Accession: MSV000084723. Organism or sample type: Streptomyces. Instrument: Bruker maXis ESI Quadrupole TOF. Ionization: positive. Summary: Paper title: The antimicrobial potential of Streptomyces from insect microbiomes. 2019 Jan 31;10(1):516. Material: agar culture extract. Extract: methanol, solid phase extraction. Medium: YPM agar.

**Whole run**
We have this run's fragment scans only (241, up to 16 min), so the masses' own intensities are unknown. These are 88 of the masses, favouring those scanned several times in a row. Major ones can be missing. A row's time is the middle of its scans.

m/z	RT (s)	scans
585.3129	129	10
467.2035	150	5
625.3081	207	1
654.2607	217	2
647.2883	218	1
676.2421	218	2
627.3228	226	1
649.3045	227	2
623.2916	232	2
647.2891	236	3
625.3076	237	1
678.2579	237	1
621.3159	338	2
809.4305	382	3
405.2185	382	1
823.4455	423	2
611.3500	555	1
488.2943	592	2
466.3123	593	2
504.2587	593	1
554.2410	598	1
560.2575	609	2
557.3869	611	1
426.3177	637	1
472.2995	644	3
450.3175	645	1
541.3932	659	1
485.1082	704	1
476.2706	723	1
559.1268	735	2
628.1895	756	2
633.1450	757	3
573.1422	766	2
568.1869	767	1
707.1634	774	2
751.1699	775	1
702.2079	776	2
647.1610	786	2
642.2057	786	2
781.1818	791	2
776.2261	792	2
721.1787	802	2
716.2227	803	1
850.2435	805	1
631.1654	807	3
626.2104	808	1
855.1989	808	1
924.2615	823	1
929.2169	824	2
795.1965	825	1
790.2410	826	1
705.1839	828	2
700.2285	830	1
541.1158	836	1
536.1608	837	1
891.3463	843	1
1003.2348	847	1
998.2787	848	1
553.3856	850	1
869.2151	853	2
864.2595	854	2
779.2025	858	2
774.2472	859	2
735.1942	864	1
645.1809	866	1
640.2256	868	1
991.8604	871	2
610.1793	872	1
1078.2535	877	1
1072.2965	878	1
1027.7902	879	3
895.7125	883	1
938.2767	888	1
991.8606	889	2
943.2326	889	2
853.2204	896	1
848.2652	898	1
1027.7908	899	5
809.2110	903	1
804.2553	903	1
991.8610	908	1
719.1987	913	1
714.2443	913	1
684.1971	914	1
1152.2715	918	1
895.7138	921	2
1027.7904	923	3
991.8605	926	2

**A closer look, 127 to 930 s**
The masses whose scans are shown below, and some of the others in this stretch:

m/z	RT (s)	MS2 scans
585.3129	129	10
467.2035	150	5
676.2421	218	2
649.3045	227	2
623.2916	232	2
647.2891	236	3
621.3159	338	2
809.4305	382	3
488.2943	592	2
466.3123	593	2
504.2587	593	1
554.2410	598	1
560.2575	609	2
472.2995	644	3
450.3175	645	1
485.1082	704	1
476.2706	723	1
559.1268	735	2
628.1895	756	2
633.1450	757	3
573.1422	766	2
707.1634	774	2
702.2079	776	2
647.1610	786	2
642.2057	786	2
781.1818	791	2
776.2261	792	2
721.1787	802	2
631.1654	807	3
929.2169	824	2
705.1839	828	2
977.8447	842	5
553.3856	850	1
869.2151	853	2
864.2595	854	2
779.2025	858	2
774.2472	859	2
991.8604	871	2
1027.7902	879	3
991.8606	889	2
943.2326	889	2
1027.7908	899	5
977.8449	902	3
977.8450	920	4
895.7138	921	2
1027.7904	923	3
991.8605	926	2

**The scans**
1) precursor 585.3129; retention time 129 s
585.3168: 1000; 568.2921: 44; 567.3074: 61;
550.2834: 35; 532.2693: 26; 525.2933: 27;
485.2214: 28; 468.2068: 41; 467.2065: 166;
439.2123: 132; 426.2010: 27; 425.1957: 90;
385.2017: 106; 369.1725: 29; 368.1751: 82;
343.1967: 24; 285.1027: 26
Losses from the precursor: NH3 to 568.2921, H2O to 567.3074, H2O + NH3 to 550.2834, C2H4O2 to 525.2933.

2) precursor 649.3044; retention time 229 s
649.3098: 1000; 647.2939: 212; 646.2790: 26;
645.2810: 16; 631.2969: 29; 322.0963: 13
Candidate ion formulas, none certain: C30H49O15+, score 0.57; C37H45O10+, score 0.25. The first would be C30H48O15 as [M+H]+. Losses from the precursor: H2O to 631.2969.

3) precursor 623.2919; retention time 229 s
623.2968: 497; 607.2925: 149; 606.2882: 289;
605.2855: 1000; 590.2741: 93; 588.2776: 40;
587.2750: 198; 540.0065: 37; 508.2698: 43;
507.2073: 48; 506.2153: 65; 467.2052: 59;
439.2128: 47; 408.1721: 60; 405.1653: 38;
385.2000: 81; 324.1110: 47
Losses from the precursor: H2O to 605.2855, 2 H2O to 587.2750.

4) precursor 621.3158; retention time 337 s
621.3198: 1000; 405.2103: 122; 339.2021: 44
C27H46N6NaO9+; most likely C27H46N6O9 as [M+Na]+. No structure assigned. This scan alone may not settle the call. Estimated probability 0.75.
Ranked candidates for C27H46N6O9 [M+Na]+: O=C1C=CC(=O)N(O)CCCCCNC(=O)CCC(=O)N(O)CCCCCNC(=O)CCC(=O)N(O)CCCCCN1 (in silico) (0.13) | none of these (0.87)

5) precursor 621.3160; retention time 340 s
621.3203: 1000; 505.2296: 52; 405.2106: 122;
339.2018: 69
C27H46N6NaO9+; most likely C27H46N6O9 as [M+Na]+. No structure assigned. This scan alone may not settle the call. Estimated probability 0.76.
Ranked candidates for C27H46N6O9 [M+Na]+: O=C1C=CC(=O)N(O)CCCCCNC(=O)CCC(=O)N(O)CCCCCNC(=O)CCC(=O)N(O)CCCCCN1 (in silico) (0.13) | none of these (0.87)

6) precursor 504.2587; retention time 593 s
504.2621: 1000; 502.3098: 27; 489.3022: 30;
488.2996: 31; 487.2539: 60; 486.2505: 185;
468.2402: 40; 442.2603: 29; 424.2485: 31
Candidate ion formulas, none certain: C27H38NO8+, score 0.56. The first would be C27H37NO8 as [M+H]+. Under C27H38NO8+: assigned ions: 486.2505 C27H36NO7+, 468.2402 C27H34NO6+, 442.2603 C26H36NO5+, 424.2485 C26H34NO4+. Losses from the precursor: H2O to 486.2505, 2 H2O to 468.2402.

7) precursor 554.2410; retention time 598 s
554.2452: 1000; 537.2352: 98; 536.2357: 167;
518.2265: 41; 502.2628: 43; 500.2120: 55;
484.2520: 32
Candidate ion formulas, none certain: C27H40NO9S+, score 0.13. Losses from the precursor: H2O to 536.2357, 2 H2O to 518.2265, 3 H2O to 500.2120.

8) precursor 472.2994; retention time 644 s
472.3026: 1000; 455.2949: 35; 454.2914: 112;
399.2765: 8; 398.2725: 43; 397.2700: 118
Tentatively glycodeoxycholic acid, CC(CCC(=O)NCC(=O)O)C1CCC2C3CCC4CC(O)CCC4(C)C3CC(O)C12C (C26H43NO5, [M+Na]+). Estimated probability 0.68. Class: Steroids and steroid derivatives.
Assigned peaks: 397.2700 C24H38NaO3+ (loss of C2H5NO2) | 454.2914 C26H41NNaO4+ (loss of H2O) | 472.3026 C26H43NNaO5+ precursor
Ranked candidates for C26H43NO5 [M+Na]+: glycodeoxycholic acid, CC(CCC(=O)NCC(=O)O)C1CCC2C3CCC4CC(O)CCC4(C)C3CC(O)C12C (0.68) | Glycoursodeoxycholic acid, CC(CCC(=O)NCC(=O)O)C1CCC2C3C(O)CC4CC(O)CCC4(C)C3CCC12C (0.04) | Glycohyodeoxycholic acid, CC(CCC(=O)NCC(=O)O)C1CCC2C3CC(O)C4CC(O)CCC4(C)C3CCC12C (0.04) | none of these (0.24)

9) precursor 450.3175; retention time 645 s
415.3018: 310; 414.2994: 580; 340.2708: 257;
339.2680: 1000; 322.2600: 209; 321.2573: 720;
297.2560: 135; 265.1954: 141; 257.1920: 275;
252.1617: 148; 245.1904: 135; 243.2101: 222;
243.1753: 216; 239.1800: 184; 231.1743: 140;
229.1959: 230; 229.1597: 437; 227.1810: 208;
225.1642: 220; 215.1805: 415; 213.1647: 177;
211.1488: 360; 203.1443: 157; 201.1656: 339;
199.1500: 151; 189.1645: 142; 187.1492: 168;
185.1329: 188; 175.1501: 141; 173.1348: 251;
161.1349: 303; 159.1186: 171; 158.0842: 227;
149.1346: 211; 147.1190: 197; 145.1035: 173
Elutes with scan 8, and the two masses fit one molecule, C26H43NO5, as [M+Na]+ there and [M+H]+ here. Without that clue: [M+H]+ of C26H43NO5, probably Glycoursodeoxycholic acid, CC(CCC(=O)NCC(=O)O)C1CCC2C3C(O)CC4CC(O)CCC4(C)C3CCC12C. Estimated probability 0.80. Class: Steroids and steroid derivatives.
Assigned peaks: 145.1035 C11H13+ | 147.1190 C11H15+ | 149.1346 C11H17+ | 159.1186 C12H15+ | 161.1349 C12H17+ | 173.1348 C13H17+ | 175.1501 C13H19+ | 185.1329 C14H17+ | 187.1492 C14H19+ | 189.1645 C14H21+ | 199.1500 C15H19+ | 201.1656 C15H21+ | 203.1443 C14H19O+ | 211.1488 C16H19+ | 213.1647 C16H21+ | 215.1805 C16H23+ | 225.1642 C17H21+ | 227.1810 C17H23+ | 229.1597 C16H21O+ | 229.1959 C17H25+ | 231.1743 C16H23O+ | 239.1800 C18H23+ | 243.1753 C17H23O+ | 243.2101 C18H27+ | 245.1904 C17H25O+ | 252.1617 C14H22NO3+ | 257.1920 C18H25O+ | 297.2560 C22H33+ | 321.2573 C24H33+ | 339.2680 C24H35O+ | 414.2994 C26H40NO3+ (loss of 2 H2O)
Ranked candidates for C26H43NO5 [M+H]+: Glycoursodeoxycholic acid, CC(CCC(=O)NCC(=O)O)C1CCC2C3C(O)CC4CC(O)CCC4(C)C3CCC12C (0.80) | glycodeoxycholic acid, CC(CCC(=O)NCC(=O)O)C1CCC2C3CCC4CC(O)CCC4(C)C3CC(O)C12C (0.03) | none of these (0.17)

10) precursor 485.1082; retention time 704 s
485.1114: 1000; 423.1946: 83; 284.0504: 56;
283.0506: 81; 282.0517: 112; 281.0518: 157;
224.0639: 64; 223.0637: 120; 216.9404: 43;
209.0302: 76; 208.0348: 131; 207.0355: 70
Likely siloxane background ion. Estimated probability 0.95.

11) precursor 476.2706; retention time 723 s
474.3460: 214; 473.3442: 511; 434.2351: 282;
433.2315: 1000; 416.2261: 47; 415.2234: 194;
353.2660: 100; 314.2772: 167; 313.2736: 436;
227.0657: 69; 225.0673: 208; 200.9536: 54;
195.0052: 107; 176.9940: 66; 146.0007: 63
Tentatively the lipid LPE 16:0 (C21H44NO7P, [M+Na]+). Estimated probability 0.64.
Assigned peaks: 146.0007 C4H5NO3P+ | 313.2736 C19H37O3+ | 353.2660 C19H38NaO4+ | 415.2234 C19H37NaO6P+ (loss of C2H7NO) | 433.2315 C19H39NaO7P+ (loss of C2H5N)

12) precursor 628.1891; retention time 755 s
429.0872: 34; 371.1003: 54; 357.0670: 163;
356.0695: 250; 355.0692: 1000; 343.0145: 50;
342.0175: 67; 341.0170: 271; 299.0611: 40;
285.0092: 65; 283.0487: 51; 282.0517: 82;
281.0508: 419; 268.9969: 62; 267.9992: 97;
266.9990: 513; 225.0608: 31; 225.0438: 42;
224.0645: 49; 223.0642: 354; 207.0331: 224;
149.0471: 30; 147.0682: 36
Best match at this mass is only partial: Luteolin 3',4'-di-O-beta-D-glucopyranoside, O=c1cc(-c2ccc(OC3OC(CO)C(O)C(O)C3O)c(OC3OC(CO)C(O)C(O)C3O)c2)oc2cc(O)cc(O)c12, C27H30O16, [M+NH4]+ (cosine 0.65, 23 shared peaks).

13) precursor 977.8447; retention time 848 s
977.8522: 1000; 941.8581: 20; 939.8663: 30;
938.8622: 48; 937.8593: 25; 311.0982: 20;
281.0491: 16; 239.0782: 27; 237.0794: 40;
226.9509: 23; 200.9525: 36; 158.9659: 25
Likely siloxane background ion. This scan alone may not settle the call. Estimated probability 0.93.

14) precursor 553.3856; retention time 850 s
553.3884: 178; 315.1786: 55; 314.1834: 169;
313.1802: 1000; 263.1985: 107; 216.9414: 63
C30H58NaO5S+; most likely C30H58O5S as [M+Na]+. No structure assigned. Estimated probability 0.71.
Assigned peaks: 313.1802 C15H30NaO3S+ | 553.3884 C30H58NaO5S+ precursor
Ranked candidates for C30H58O5S [M+Na]+: Didodecyl 3,3'-sulphinylbispropionate, CCCCCCCCCCCCOC(=O)CC[S+]([O-])CCC(=O)OCCCCCCCCCCCC (0.37) | none of these (0.63)

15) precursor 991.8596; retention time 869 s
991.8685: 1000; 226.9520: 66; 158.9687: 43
Likely siloxane background ion. This scan alone may not settle the call. Estimated probability 0.93.

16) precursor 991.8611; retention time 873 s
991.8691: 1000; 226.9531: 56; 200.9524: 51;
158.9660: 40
Likely siloxane background ion. This scan alone may not settle the call. Estimated probability 0.93.

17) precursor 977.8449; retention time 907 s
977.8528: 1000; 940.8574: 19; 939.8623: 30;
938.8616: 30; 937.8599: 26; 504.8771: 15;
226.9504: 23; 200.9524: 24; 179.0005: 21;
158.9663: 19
Likely siloxane background ion. This scan alone may not settle the call. Estimated probability 0.92.

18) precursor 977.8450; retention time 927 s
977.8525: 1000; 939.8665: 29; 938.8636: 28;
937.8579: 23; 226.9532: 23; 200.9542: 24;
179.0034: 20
Likely siloxane background ion. This scan alone may not settle the call. Estimated probability 0.91.

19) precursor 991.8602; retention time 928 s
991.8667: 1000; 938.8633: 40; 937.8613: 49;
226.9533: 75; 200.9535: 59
Likely siloxane background ion. This scan alone may not settle the call. Estimated probability 0.93.

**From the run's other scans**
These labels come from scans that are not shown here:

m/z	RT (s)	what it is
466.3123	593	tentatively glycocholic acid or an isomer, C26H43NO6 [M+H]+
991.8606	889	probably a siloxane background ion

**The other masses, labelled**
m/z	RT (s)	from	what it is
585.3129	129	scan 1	unknown
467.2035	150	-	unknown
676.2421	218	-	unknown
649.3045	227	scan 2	unknown
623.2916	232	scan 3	unknown
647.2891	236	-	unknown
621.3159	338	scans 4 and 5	probably C27H46N6O9 [M+Na]+
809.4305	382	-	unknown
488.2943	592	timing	probably [M+Na]+ of the molecule that gives 466.3123 (tentatively glycocholic acid or an isomer)
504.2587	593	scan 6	unknown
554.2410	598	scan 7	unknown
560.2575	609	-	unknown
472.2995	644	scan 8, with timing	tentatively glycodeoxycholic acid, C26H43NO5 [M+Na]+, though it may just be [M+Na]+ of the molecule that gives 450.3175 (likely Glycoursodeoxycholic acid)
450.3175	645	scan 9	likely Glycoursodeoxycholic acid, C26H43NO5 [M+H]+
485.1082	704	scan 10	probably a siloxane background ion
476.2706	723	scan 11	tentatively LPE 16:0, C21H44NO7P [M+Na]+
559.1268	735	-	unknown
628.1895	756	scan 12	unknown
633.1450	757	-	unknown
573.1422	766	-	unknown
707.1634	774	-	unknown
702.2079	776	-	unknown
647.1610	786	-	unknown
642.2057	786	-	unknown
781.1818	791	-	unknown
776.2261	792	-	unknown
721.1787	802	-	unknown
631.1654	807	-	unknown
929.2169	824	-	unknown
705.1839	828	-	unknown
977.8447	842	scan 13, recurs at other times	probably a siloxane background ion (perhaps background, or a peak's tail)
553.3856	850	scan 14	probably C30H58O5S [M+Na]+
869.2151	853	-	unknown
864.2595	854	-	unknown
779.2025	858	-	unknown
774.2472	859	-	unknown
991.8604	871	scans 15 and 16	probably a siloxane background ion
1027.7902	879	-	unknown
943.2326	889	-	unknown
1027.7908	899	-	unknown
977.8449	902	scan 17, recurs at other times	probably a siloxane background ion (perhaps background, or a peak's tail)
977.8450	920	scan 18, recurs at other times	probably a siloxane background ion (perhaps background, or a peak's tail)
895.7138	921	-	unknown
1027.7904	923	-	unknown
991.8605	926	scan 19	probably a siloxane background ion

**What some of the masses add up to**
- At 593 s, 2 masses probably come from one molecule, tentatively glycocholic acid or an isomer (C26H43NO6): 466.3123 [M+H]+ and 488.2943 [M+Na]+.